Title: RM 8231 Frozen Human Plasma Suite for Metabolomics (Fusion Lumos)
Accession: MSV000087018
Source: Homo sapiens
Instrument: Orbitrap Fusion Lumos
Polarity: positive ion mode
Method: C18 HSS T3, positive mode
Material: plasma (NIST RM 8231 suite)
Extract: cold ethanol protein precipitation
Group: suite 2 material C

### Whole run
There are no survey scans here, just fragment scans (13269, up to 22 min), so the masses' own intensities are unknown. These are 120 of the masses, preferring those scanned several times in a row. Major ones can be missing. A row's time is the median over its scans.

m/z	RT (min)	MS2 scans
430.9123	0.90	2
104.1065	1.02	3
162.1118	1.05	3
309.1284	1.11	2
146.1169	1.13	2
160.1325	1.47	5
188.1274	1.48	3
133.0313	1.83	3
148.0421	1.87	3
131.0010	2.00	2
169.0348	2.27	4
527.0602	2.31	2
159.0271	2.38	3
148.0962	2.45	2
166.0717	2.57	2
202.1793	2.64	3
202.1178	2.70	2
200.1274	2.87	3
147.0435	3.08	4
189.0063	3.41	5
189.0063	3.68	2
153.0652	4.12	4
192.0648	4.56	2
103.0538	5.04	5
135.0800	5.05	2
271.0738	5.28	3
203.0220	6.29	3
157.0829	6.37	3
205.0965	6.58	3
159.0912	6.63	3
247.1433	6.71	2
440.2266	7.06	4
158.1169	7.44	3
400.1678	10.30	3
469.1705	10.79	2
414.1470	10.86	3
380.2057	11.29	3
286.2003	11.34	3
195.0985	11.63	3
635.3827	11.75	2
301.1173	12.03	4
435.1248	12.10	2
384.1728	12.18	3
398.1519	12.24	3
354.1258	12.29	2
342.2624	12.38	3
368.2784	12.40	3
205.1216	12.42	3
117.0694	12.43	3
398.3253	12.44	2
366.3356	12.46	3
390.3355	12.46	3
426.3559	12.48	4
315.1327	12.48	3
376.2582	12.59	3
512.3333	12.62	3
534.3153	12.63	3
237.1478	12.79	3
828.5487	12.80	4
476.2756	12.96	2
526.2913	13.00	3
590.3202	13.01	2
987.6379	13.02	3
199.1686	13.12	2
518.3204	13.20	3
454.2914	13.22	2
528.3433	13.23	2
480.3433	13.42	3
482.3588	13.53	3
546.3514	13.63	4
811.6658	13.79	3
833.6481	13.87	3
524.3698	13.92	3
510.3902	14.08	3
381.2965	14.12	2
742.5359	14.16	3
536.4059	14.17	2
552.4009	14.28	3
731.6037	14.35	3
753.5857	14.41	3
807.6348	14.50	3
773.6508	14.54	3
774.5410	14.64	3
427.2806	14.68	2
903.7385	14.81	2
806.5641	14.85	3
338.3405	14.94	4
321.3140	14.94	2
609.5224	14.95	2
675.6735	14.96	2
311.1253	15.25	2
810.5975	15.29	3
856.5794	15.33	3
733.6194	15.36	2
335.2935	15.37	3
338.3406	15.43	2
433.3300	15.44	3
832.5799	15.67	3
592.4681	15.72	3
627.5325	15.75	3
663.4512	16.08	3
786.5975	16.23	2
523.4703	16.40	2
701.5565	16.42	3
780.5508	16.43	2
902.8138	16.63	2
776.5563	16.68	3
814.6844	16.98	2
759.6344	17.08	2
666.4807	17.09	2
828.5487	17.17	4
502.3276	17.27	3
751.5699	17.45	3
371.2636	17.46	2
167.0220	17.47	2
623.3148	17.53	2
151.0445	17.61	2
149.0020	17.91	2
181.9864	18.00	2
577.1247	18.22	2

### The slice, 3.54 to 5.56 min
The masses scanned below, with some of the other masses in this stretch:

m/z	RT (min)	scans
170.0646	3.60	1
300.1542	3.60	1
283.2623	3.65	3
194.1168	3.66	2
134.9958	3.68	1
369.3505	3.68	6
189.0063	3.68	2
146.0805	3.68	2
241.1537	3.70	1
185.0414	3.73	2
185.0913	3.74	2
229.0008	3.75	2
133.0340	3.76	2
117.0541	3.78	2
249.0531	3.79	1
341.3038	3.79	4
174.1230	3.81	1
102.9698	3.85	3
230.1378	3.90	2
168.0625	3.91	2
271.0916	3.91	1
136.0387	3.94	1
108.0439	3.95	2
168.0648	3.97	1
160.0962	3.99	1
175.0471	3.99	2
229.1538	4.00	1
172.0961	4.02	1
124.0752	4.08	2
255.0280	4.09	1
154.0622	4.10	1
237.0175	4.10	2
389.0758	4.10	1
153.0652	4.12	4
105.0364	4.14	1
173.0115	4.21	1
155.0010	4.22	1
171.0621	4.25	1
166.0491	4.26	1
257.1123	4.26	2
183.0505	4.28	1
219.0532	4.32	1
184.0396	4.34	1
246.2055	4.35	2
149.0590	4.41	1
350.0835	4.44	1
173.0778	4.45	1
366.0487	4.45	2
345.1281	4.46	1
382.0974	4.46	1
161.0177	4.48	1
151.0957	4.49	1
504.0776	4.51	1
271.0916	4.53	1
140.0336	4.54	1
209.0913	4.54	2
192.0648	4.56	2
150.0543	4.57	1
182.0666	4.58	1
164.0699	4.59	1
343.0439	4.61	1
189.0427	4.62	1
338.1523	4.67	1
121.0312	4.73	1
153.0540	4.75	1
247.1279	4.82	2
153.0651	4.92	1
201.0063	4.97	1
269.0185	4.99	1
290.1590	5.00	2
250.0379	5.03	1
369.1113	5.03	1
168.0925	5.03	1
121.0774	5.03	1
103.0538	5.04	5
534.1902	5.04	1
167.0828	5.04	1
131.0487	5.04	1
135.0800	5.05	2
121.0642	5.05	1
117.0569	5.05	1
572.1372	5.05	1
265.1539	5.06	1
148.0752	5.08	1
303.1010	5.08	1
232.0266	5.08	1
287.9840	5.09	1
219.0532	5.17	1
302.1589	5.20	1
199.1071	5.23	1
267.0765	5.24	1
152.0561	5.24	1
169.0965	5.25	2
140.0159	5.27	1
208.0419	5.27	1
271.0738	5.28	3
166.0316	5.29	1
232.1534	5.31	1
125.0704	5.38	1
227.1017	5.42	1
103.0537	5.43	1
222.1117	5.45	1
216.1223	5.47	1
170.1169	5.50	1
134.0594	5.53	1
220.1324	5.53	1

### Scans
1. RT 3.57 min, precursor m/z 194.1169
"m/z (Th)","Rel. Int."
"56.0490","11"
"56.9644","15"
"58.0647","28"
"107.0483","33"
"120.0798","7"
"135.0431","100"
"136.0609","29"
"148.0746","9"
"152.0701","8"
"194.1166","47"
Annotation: The ion is C11H16NO2+.
Candidates for C11H17NO3 [M+H-H2O]+, with the chance of each:
- isoproterenol, CC(C)NCC(O)c1ccc(O)c(O)c1 0.28
- something else 0.72
Peak assignments:
- 194.1166: C11H16NO2+ precursor
- 152.0701: C8H10NO2+ (loss of C3H6)
- 148.0746: C9H10NO+ (loss of C2H6O)
- 135.0431: C8H7O2+ (loss of C3H9N)
- 120.0798: C8H10N+ (loss of C3H6O2)
- 107.0483: C7H7O+ (loss of C4H9NO)
- 58.0647: C3H8N+
- 56.0490: C3H6N+

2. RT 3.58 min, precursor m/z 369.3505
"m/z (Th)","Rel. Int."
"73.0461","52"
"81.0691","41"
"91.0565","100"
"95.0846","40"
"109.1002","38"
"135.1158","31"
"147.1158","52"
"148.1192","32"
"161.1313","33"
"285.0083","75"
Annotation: The ion is C27H45+. A better scan would help confirm this.
Candidates, with the chance of each:
- Cholestan-3-One, CC(C)CCCC(C)C1CCC2C3CCC4CC(=O)CCC4(C)C3CCC12C as [M+H-H2O]+ 0.16
- 5-beta-cholestan-3-beta,6-beta-diol, CC(C)CCCC(C)C1CCC2C3CC(O)C4CC(O)CCC4(C)C3CCC12C as [M+H-2H2O]+ 0.06
- 5beta-cholestane-3alpha,7alpha-diol, CC(C)CCCC(C)C1CCC2C3C(O)CC4CC(O)CCC4(C)C3CCC12C as [M+H-2H2O]+ 0.06
- 5alpha-Hydroxycholesterol, CC(C)CCCC(C)C1CCC2C3CCC4(O)CC(O)CCC4(C)C3CCC12C as [M+H-2H2O]+ 0.05
- CC(C)CCCC(C)C1CCC2C3CCC4CC(O)CC(O)C4(C)C3CCC12C as [M+H-2H2O]+ 0.05
- something else 0.62
Peak assignments:
- 161.1313: C12H17+
- 147.1158: C11H15+
- 135.1158: C10H15+
- 109.1002: C8H13+
- 95.0846: C7H11+
- 81.0691: C6H9+

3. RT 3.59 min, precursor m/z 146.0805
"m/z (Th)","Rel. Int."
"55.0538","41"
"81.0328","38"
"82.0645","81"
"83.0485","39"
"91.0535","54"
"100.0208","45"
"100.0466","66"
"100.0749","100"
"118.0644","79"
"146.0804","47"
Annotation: Ion formula probably C6H12NO3+.
Peak assignments:
- 146.0804: C6H12NO3+ precursor
- 100.0749: C5H10NO+ (loss of CH2O2)
- 83.0485: C5H7O+ (loss of CH5NO2)
- 82.0645: C5H8N+ (loss of CH2O2 + H2O)
- 81.0328: C5H5O+
- 55.0538: C4H7+ (loss of C2H5NO3)

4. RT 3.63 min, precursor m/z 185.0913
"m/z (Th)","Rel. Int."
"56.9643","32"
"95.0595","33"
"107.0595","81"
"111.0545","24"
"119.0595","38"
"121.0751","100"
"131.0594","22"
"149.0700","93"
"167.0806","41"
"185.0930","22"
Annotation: Ion C8H13N2O3+, likely [M+H]+ of C8H12N2O3; structure open. Likely class: Diazines.
Candidates for C8H12N2O3 [M+H]+, with the chance of each:
- 4-pyrazin-2-ylbutane-1,2,3-triol, OCC(O)C(O)Cc1cnccn1 0.40
- 3-[3-(hydroxymethyl)pyrazin-2-yl]propane-1,2-diol, OCc1nccnc1CC(O)CO 0.14
- something else 0.46
Peak assignments:
- 167.0806: C8H11N2O2+ (loss of H2O)
- 149.0700: C8H9N2O+ (loss of 2 H2O)
- 131.0594: C8H7N2+ (loss of 3 H2O)
- 121.0751: C7H9N2+ (loss of CH2O2 + H2O)
- 119.0595: C7H7N2+
- 111.0545: C5H7N2O+ (loss of C3H6O2)
- 107.0595: C6H7N2+ (loss of C2H6O3)
- 95.0595: C5H7N2+ (loss of C3H6O3)

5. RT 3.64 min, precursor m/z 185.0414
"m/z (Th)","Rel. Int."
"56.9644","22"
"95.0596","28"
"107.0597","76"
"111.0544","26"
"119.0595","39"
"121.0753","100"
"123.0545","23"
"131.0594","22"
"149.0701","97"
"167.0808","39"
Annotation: Ion formula probably C6H10NaO5+. This ion alone may not settle the call. Some main peaks are unassigned, so the spectrum may be mixed.

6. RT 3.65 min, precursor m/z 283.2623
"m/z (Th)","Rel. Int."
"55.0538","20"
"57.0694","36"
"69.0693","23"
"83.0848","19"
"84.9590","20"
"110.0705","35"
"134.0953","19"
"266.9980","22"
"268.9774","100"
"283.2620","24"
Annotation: The ion is C18H35O2+.

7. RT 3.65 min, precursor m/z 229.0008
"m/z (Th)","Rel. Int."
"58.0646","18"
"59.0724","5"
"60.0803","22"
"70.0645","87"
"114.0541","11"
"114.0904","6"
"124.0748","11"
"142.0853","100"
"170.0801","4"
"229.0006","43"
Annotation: Formula: undetermined. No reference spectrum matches.

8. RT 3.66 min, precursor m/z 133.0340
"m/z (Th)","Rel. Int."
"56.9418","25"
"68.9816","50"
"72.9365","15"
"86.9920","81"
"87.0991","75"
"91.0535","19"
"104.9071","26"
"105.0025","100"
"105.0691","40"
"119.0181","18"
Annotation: Likely magnesium adduct ion: MgC3H9O4+.

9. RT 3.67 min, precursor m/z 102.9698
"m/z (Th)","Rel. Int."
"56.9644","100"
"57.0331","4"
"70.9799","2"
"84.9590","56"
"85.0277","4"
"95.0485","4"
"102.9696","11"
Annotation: Likely calcium adduct ion: CaCH3O3+.

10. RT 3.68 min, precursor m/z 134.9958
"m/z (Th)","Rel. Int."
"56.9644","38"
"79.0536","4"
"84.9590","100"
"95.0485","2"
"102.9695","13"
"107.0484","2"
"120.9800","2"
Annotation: Likely calcium adduct ion: CaC2H7O4+.

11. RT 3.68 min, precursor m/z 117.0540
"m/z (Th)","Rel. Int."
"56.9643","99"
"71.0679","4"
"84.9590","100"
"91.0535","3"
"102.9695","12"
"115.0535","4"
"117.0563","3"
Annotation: Ion formula probably C5H9O3+. This spectrum alone may not be enough to confirm it. Some main peaks are unassigned, so the spectrum may be mixed.

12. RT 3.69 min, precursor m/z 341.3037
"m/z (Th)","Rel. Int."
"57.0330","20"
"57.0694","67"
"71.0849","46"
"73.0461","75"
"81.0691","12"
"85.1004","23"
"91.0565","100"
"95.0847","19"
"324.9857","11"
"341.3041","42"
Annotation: The ion is C21H41O3+. Likely class: Glycerolipids.
Peak assignments:
- 341.3041: C21H41O3+ precursor
- 95.0847: C7H11+
- 85.1004: C6H13+
- 81.0691: C6H9+
- 71.0849: C5H11+
- 57.0694: C4H9+
- 57.0330: C3H5O+

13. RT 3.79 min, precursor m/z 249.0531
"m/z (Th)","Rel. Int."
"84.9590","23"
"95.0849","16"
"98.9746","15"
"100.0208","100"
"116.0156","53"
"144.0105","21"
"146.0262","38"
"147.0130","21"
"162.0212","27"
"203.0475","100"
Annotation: Ion C8H13N2O5S+, likely [M+H]+ of C8H12N2O5S; structure open. Likely class: Carboxylic acids and derivatives.
Candidates for C8H12N2O5S [M+H]+, with the chance of each:
- CC1(C(=O)O)NC(C(=O)NCC(=O)O)CS1 (in silico) 0.17
- O=C(O)CNC(=O)C1CSCC(C(=O)O)N1 (in silico) 0.03
- something else 0.80
Peak assignments:
- 203.0475: C7H11N2O3S+ (loss of CH2O2)
- 162.0212: C5H8NO3S+ (loss of C3H5NO2)
- 146.0262: C5H8NO2S+
- 144.0105: C5H6NO2S+
- 116.0156: C4H6NOS+
- 100.0208: C4H6NS+
- 98.9746: H3O4S+
- 95.0849: C7H11+

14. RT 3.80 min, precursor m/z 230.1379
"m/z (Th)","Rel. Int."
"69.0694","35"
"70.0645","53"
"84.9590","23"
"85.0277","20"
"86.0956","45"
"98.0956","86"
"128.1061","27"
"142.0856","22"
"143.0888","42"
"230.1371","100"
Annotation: The ion is C11H20NO4+.
Peak assignments:
- 230.1371: C11H20NO4+ precursor
- 142.0856: C7H12NO2+ (loss of C4H8O2)
- 128.1061: C7H14NO+
- 98.0956: C6H12N+
- 86.0956: C5H12N+
- 85.0277: C4H5O2+
- 70.0645: C4H8N+
- 69.0694: C5H9+

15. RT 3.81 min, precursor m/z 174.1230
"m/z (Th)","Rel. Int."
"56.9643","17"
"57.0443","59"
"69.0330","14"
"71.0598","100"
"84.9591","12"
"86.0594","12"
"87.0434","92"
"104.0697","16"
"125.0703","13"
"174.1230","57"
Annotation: Ion C7H16N3O2+, likely [M+H]+ of C7H15N3O2; structure open.
Candidates for C7H15N3O2 [M+H]+, with the chance of each:
- CN=C(NC)NCCCC(=O)O (in silico) 0.21
- something else 0.79
Peak assignments:
- 174.1230: C7H16N3O2+ precursor
- 125.0703: C6H9N2O+
- 104.0697: C4H10NO2+ (loss of C3H6N2)
- 87.0434: C4H7O2+ (loss of C3H9N3)
- 86.0594: C4H8NO+ (loss of C3H8N2O)
- 71.0598: C3H7N2+
- 69.0330: C4H5O+
- 57.0443: C2H5N2+

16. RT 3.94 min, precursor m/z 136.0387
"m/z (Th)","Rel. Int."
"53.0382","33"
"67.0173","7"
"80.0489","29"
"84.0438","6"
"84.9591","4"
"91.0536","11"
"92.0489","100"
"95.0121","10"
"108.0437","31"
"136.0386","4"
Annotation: The ion is C7H6NO2+.
Candidates for C7H7NO3 [M+H-H2O]+, with the chance of each:
- 1-methyl-4-oxopyridine-3-carboxylic acid, Cn1ccc(=O)c(C(=O)O)c1 0.10
- something else 0.90
Peak assignments:
- 136.0386: C7H6NO2+ precursor
- 108.0437: C6H6NO+ (loss of CO)
- 95.0121: C5H3O2+ (loss of C2H3N)
- 92.0489: C6H6N+ (loss of CO2)
- 80.0489: C5H6N+ (loss of C2O2)
- 67.0173: C4H3O+ (loss of C3H3NO)
- 53.0382: C4H5+ (loss of C3HNO2)

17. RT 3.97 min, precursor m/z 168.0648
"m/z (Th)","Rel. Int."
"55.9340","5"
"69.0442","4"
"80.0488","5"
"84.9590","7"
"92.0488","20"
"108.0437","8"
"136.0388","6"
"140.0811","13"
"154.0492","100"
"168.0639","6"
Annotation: Ion C8H10NO3+, likely [M+H]+ of C8H9NO3; structure open. Likely class: Pyridines and derivatives.
Peak assignments:
- 168.0639: C8H10NO3+ precursor
- 154.0492: C7H8NO3+ (loss of CH2)
- 136.0388: C7H6NO2+ (loss of CH4O)
- 108.0437: C6H6NO+ (loss of C2H4O2)
- 92.0488: C6H6N+ (loss of C2H4O3)
- 80.0488: C5H6N+ (loss of C3H4O3)

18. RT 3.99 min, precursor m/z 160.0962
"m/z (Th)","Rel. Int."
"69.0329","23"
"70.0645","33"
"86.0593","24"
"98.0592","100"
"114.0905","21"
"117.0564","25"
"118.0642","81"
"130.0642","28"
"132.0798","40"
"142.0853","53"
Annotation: Ion C7H14NO3+, likely [M+H]+ of C7H13NO3; structure open.
Candidates for C7H13NO3 [M+H]+, with the chance of each:
- 1-(2,3-dihydroxypropyl)pyrrolidin-2-one, O=C1CCCN1CC(O)CO (in silico) 0.15
- 2-(2-hydroxypropyl)oxazinan-6-one, CC(O)CN1CCCC(=O)O1 0.07
- something else 0.78
Peak assignments:
- 142.0853: C7H12NO2+ (loss of H2O)
- 114.0905: C6H12NO+ (loss of CH2O2)
- 98.0592: C5H8NO+ (loss of C2H6O2)
- 86.0593: C4H8NO+ (loss of C3H6O2)
- 70.0645: C4H8N+ (loss of C3H6O3)
- 69.0329: C4H5O+ (loss of C3H9NO2)

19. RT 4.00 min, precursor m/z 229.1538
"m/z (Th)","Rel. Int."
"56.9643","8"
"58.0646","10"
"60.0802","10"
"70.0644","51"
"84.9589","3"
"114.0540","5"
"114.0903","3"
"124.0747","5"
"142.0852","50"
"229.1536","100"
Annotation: The ion is C11H21N2O3+. Likely class: Carboxylic acids and derivatives.
Peak assignments:
- 229.1536: C11H21N2O3+ precursor
- 142.0852: C7H12NO2+ (loss of C4H9NO)
- 124.0747: C7H10NO+
- 114.0903: C6H12NO+
- 114.0540: C5H8NO2+
- 70.0644: C4H8N+
- 60.0802: C3H10N+
- 58.0646: C3H8N+

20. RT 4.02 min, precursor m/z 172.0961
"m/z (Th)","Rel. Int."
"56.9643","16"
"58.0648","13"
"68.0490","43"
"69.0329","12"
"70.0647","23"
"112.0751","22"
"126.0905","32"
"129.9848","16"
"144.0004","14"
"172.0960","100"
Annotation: Ion C8H14NO3+, likely [M+H]+ of C8H13NO3; structure open.
Peak assignments:
- 172.0960: C8H14NO3+ precursor
- 126.0905: C7H12NO+ (loss of CH2O2)
- 112.0751: C6H10NO+ (loss of C2H4O2)
- 70.0647: C4H8N+
- 69.0329: C4H5O+
- 68.0490: C4H6N+
- 58.0648: C3H8N+

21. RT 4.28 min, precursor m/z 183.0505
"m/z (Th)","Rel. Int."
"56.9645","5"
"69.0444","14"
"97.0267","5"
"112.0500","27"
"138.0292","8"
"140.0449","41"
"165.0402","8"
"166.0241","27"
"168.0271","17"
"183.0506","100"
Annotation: Ion C6H7N4O3+, likely [M+H]+ of C6H6N4O3; structure open.
Candidates for C6H6N4O3 [M+H]+, with the chance of each:
- 7-Methyluric acid, Cn1c(=O)[nH]c2[nH]c(=O)[nH]c(=O)c21 0.45
- 8-methoxy-3,7-dihydropurine-2,6-dione, COc1nc2[nH]c(=O)[nH]c(=O)c2[nH]1 0.11
- 7-methoxy-3H-purine-2,6-dione, COn1cnc2[nH]c(=O)[nH]c(=O)c21 0.04
- 2-methoxy-7,9-dihydro-1H-purine-6,8-dione, COc1nc2[nH]c(=O)[nH]c2c(=O)[nH]1 0.04
- COc1[nH]c(=O)nc2[nH]c(=O)[nH]c12 (in silico) 0.03
- something else 0.33
Peak assignments:
- 183.0506: C6H7N4O3+ precursor
- 168.0271: C5H4N4O3+•
- 166.0241: C6H4N3O3+ (loss of NH3)
- 165.0402: C6H5N4O2+ (loss of H2O)
- 140.0449: C5H6N3O2+ (loss of HNCO)
- 138.0292: C5H4N3O2+ (loss of CH3NO)
- 112.0500: C4H6N3O+ (loss of C2HNO2)
- 97.0267: C3H3N3O+•
- 69.0444: C3H5N2+

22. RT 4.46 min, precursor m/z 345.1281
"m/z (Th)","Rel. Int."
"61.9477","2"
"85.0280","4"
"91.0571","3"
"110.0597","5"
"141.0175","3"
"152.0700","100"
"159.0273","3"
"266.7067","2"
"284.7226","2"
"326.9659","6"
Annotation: [M+NH4]+ of C14H17NO8: Acetaminophen glucuronide, CC(=O)Nc1ccc(OC2OC(C(=O)O)C(O)C(O)C2O)cc1, or an isomer much like it. Likely class: Organooxygen compounds.
Peak assignments:
- 152.0700: C8H10NO2+
- 110.0597: C6H8NO+

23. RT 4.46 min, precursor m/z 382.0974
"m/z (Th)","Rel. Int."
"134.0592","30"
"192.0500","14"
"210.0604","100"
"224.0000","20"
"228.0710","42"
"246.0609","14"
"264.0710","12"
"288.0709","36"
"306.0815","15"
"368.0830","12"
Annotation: Formula: undetermined. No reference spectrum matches.

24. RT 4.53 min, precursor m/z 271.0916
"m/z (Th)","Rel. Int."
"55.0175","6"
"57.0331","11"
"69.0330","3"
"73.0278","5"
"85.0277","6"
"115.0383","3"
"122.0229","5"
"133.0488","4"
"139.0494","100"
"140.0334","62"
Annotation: Ion C11H15N2O6+, likely [M+H]+ of C11H14N2O6; structure open.
Candidates for C11H14N2O6 [M+H]+, with the chance of each:
- 1 Beta-ribofuranosylpyridin-4-one 3-carboxamide, NC(=O)c1cn(C2OC(CO)C(O)C2O)ccc1=O 0.09
- NC(=O)c1cccn(C2OC(CO)C(O)C2O)c1=O 0.06
- something else 0.85
Peak assignments:
- 140.0334: C6H6NO3+
- 139.0494: C6H7N2O2+
- 122.0229: C6H4NO2+
- 85.0277: C4H5O2+
- 73.0278: C3H5O2+
- 57.0331: C3H5O+
- 55.0175: C3H3O+

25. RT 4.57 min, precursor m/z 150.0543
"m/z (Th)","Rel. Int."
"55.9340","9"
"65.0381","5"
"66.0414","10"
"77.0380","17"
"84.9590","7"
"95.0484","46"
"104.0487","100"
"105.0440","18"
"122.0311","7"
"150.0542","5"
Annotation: The ion is C8H8NO2+.
Peak assignments:
- 150.0542: C8H8NO2+ precursor
- 104.0487: C7H6N+ (loss of CH2O2)
- 95.0484: C6H7O+ (loss of C2HNO)
- 77.0380: C6H5+ (loss of C2H3NO2)
- 65.0381: C5H5+ (loss of C3H3NO2)

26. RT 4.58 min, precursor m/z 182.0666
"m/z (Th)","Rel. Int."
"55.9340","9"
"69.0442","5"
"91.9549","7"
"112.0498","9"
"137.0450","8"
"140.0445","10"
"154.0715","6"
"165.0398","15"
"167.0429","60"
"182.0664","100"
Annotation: Ion C6H8N5O2+, likely [M+H]+ of C6H7N5O2; structure open.
Candidates for C6H7N5O2 [M+H]+, with the chance of each:
- 2-imino-7-methyl-3H-purine-6,8-diol, Cn1c(=O)[nH]c2[nH]c(N)nc(=O)c21 0.10
- something else 0.90
Peak assignments:
- 182.0664: C6H8N5O2+ precursor
- 167.0429: C5H5N5O2+•
- 165.0398: C6H5N4O2+ (loss of NH3)
- 154.0715: C5H8N5O+ (loss of CO)
- 140.0445: C5H6N3O2+ (loss of CH2N2)
- 137.0450: C5H5N4O+ (loss of CH3NO)
- 112.0498: C4H6N3O+ (loss of C2H2N2O)
- 69.0442: C3H5N2+

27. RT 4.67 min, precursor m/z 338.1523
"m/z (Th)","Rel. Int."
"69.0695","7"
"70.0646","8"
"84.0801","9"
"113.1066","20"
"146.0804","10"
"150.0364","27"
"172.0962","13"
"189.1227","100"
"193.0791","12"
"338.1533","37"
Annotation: Ion C16H24N3O3S+, likely [M+H]+ of C16H23N3O3S; structure open.
Peak assignments:
- 338.1533: C16H24N3O3S+ precursor
- 189.1227: C8H17N2O3+
- 172.0962: C8H14NO3+
- 150.0364: C8H8NS+
- 146.0804: C6H12NO3+
- 113.1066: C6H13N2+
- 84.0801: C5H10N+
- 70.0646: C4H8N+
- 69.0695: C5H9+

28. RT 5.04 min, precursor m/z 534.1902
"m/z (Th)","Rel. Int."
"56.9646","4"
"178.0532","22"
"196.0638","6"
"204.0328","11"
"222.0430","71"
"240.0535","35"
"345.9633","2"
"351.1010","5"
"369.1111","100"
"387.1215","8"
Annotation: Formula candidates: C27H34Cl2N3O4+ 0.09. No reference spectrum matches.

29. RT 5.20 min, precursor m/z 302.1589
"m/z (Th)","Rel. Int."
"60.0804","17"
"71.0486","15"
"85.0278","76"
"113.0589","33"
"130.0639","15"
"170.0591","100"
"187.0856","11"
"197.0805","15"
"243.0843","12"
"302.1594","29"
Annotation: Fragments are those of a acylcarnitine. Mass fits CAR 7:2;O2, C14H23NO6, as [M+H]+. Only the carbons, unsaturation and extra oxygens of the chain are known.
Peak assignments:
- 302.1594: C14H24NO6+ precursor
- 243.0843: C11H15O6+ (loss of C3H9N)
- 170.0591: C11H8NO+
- 130.0639: C9H8N+
- 113.0589: C6H9O2+
- 85.0278: C4H5O2+
- 71.0486: C4H7O+
- 60.0804: C3H10N+

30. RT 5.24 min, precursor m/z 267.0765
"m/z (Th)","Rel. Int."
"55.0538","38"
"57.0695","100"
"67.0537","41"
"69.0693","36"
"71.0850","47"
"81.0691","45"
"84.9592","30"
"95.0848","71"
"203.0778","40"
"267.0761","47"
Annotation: Fragments with one fitting formula: 95.0848 C7H11+, 81.0691 C6H9+, 71.0850 C5H11+, 69.0693 C5H9+, 67.0537 C5H7+, 57.0695 C4H9+, 55.0538 C4H7+. Formula: undetermined. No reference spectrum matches.

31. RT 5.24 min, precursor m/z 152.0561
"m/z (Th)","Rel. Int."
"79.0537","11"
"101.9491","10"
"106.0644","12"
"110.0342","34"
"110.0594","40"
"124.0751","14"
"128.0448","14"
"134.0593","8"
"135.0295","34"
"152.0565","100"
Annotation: The ion is C5H6N5O+.

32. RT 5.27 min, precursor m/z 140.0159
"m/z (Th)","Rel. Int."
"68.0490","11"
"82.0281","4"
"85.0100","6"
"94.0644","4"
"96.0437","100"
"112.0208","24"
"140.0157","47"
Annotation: The ion is C6H6NOS+.
Peak assignments:
- 140.0157: C6H6NOS+ precursor
- 112.0208: C5H6NS+ (loss of CO)
- 96.0437: C5H6NO+ (loss of CS)
- 85.0100: C4H5S+ (loss of C2HNO)
- 82.0281: C4H4NO+ (loss of C2H2S)
- 68.0490: C4H6N+ (loss of C2OS)

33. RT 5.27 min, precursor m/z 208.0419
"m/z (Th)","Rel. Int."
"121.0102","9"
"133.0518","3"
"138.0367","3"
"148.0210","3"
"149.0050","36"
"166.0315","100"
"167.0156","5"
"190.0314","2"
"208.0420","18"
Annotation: Ion C10H10NO2S+, likely [M+H]+ of C10H9NO2S; structure open.
Candidates for C10H9NO2S [M+H]+, with the chance of each:
- N-(3-hydroxy-1-benzothiophen-5-yl)acetamide, CC(=O)Nc1ccc2scc(O)c2c1 0.14
- something else 0.86
Peak assignments:
- 208.0420: C10H10NO2S+ precursor
- 167.0156: C8H7O2S+ (loss of C2H3N)
- 166.0315: C8H8NOS+ (loss of C2H2O)
- 149.0050: C8H5OS+ (loss of C2H5NO)
- 121.0102: C7H5S+ (loss of C3H5NO2)

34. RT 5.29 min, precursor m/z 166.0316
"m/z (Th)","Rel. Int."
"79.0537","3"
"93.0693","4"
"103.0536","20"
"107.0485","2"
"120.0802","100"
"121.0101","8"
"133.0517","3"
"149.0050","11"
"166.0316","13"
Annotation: The ion is C8H8NOS+. Possibly formed in the source. Some main peaks are unassigned, so the spectrum may be mixed.

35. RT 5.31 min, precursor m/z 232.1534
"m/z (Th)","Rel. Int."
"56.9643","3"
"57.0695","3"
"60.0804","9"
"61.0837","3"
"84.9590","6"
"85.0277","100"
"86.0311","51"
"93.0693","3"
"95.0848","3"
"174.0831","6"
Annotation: acylcarnitine; CAR 4:0; C11H21NO4; [M+H]+.
Peak assignments:
- 85.0277: C4H5O2+
- 60.0804: C3H10N+

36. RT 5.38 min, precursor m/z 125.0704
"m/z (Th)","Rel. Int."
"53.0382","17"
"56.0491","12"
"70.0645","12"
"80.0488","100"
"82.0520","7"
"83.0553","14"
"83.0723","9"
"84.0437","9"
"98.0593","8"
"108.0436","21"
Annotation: Ion C6H9N2O+, likely [M+H]+ of C6H8N2O; structure open.
Peak assignments:
- 108.0436: C6H6NO+ (loss of NH3)
- 98.0593: C5H8NO+ (loss of HCN)
- 84.0437: C4H6NO+ (loss of C2H3N)
- 80.0488: C5H6N+ (loss of CH3NO)
- 70.0645: C4H8N+ (loss of C2HNO)
- 56.0491: C3H6N+ (loss of C3H3NO)
- 53.0382: C4H5+ (loss of C2H4N2O)

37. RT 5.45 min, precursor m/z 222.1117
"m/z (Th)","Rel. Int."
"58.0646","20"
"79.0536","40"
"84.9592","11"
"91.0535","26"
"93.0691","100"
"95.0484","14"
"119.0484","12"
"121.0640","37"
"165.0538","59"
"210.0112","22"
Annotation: The ion is C12H16NO3+.
Candidates for C12H15NO3 [M+H]+, with the chance of each:
- hydrocotarnine, COc1c2c(cc3c1OCO3)CCN(C)C2 0.11
- something else 0.89
Peak assignments:
- 165.0538: C9H9O3+ (loss of C3H7N)
- 121.0640: C8H9O+
- 119.0484: C8H7O+
- 95.0484: C6H7O+
- 93.0691: C7H9+
- 91.0535: C7H7+
- 79.0536: C6H7+
- 58.0646: C3H8N+

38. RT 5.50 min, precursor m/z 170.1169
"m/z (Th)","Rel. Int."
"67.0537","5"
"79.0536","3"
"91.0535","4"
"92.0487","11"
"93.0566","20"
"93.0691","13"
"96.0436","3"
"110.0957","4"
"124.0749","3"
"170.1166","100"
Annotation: The ion is C9H16NO2+.
Peak assignments:
- 170.1166: C9H16NO2+ precursor
- 124.0749: C7H10NO+ (loss of C2H6O)
- 110.0957: C7H12N+ (loss of C2H4O2)
- 96.0436: C5H6NO+ (loss of C4H10O)
- 93.0691: C7H9+ (loss of C2H7NO2)
- 93.0566: C6H7N+•
- 92.0487: C6H6N+
- 91.0535: C7H7+
- 79.0536: C6H7+ (loss of C3H9NO2)
- 67.0537: C5H7+

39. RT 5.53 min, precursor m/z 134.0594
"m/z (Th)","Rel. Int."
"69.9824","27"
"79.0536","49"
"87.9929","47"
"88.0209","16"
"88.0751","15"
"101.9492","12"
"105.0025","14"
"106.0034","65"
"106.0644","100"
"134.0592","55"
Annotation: The ion is C8H8NO+. This ion alone may not settle the call.
Peak assignments:
- 134.0592: C8H8NO+ precursor
- 106.0644: C7H8N+ (loss of CO)
- 79.0536: C6H7+ (loss of C2HNO)

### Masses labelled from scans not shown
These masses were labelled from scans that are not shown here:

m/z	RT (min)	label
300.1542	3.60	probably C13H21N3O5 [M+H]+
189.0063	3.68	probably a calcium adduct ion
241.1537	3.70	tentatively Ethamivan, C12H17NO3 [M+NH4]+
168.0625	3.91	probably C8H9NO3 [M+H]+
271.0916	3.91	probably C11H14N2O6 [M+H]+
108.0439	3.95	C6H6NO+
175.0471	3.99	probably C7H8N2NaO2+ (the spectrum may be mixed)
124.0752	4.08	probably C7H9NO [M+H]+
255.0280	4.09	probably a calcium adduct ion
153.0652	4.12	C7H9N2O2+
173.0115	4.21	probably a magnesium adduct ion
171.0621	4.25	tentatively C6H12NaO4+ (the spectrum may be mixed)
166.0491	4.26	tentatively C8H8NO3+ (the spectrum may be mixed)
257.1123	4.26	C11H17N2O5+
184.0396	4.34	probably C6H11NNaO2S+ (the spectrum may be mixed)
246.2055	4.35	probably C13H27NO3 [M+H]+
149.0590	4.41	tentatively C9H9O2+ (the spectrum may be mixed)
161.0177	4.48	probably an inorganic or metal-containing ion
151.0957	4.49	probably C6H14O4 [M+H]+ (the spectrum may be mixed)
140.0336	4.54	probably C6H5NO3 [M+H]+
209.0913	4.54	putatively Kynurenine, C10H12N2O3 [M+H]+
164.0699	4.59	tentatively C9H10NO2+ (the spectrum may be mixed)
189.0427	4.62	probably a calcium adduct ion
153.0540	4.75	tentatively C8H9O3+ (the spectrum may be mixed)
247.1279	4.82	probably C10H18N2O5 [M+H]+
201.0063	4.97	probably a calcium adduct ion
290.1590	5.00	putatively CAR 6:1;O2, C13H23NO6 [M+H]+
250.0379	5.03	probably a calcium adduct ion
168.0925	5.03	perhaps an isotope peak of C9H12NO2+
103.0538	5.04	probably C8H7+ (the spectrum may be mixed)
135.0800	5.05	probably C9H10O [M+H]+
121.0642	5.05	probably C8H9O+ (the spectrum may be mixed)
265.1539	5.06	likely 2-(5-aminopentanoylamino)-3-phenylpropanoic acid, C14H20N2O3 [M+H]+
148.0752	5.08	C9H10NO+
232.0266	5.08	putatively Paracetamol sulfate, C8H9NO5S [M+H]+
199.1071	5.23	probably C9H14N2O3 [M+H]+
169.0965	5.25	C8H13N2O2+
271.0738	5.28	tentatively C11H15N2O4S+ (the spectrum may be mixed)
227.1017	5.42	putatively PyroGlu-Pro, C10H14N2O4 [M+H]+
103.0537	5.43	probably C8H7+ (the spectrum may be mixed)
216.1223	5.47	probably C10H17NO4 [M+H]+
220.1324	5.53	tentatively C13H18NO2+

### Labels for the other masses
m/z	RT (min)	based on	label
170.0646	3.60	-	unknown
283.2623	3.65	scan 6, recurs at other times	probably C18H35O2+ (perhaps background, or a peak's tail)
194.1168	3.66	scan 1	C11H16NO2+
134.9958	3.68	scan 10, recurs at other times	probably a calcium adduct ion (perhaps background, or a peak's tail)
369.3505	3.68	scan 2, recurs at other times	probably C27H45+ (perhaps background, or a peak's tail)
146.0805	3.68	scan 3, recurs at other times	tentatively C6H12NO3+ (perhaps background, or a peak's tail)
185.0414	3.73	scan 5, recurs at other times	tentatively C6H10NaO5+ (the spectrum may be mixed) (perhaps background, or a peak's tail)
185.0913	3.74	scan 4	probably C8H12N2O3 [M+H]+
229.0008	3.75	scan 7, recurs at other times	unknown (perhaps background, or a peak's tail)
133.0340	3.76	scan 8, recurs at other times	probably a magnesium adduct ion (perhaps background, or a peak's tail)
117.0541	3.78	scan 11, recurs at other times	tentatively C5H9O3+ (the spectrum may be mixed) (perhaps background, or a peak's tail)
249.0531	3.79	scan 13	probably C8H12N2O5S [M+H]+
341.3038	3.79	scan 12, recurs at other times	C21H41O3+ (perhaps background, or a peak's tail)
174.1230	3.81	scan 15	probably C7H15N3O2 [M+H]+
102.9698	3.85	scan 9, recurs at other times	probably a calcium adduct ion (perhaps background, or a peak's tail)
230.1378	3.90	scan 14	C11H20NO4+
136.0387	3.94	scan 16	C7H6NO2+
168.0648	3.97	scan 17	probably C8H9NO3 [M+H]+
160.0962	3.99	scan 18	probably C7H13NO3 [M+H]+
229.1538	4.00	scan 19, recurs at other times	C11H21N2O3+ (perhaps background, or a peak's tail)
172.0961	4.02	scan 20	probably C8H13NO3 [M+H]+
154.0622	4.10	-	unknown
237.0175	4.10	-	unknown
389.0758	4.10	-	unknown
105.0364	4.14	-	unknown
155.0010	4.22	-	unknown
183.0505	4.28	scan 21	probably C6H6N4O3 [M+H]+
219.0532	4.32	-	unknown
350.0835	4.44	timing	probably [M+Na]+ of the molecule that gives 345.1281 (Acetaminophen glucuronide or an isomer)
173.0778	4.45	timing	probably [M+Na]+ of the molecule that gives 151.0957 (C6H14O4)
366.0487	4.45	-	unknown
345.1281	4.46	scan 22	Acetaminophen glucuronide or an isomer, C14H17NO8 [M+NH4]+
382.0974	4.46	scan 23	unknown
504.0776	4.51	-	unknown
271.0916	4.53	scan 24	probably C11H14N2O6 [M+H]+
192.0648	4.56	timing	probably [M+H-NH3]+ of the molecule that gives 209.0913 (putatively Kynurenine)
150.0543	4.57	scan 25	C8H8NO2+
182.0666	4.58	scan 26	probably C6H7N5O2 [M+H]+
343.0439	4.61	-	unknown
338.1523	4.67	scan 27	probably C16H23N3O3S [M+H]+
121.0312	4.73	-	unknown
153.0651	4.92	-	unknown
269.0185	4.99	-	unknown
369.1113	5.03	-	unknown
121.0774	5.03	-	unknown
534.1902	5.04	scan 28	unknown
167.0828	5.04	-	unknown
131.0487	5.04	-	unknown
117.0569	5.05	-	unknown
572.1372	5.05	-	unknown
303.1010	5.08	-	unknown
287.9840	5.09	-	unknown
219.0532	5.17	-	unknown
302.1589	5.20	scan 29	CAR 7:2;O2, C14H23NO6 [M+H]+
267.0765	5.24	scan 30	unknown
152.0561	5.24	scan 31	probably C5H6N5O+
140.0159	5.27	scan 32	C6H6NOS+
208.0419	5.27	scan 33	probably C10H9NO2S [M+H]+
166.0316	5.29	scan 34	probably C8H8NOS+ (the spectrum may be mixed)
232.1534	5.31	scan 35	CAR 4:0, C11H21NO4 [M+H]+
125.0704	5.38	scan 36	probably C6H8N2O [M+H]+
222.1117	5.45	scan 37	C12H16NO3+
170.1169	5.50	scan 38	C9H16NO2+
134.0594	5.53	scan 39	probably C8H8NO+

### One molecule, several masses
- At 4.46 min, 2 masses probably come from one molecule, Acetaminophen glucuronide or an isomer (C14H17NO8): 345.1281 [M+NH4]+ and 350.0835 [M+Na]+.
- At 4.49 min, 2 masses probably come from one molecule, C6H14O4: 151.0957 [M+H]+ and 173.0778 [M+Na]+.
- At 4.54 min, 2 masses probably come from one molecule, putatively Kynurenine (C10H12N2O3): 209.0913 [M+H]+ and 192.0648 [M+H-NH3]+.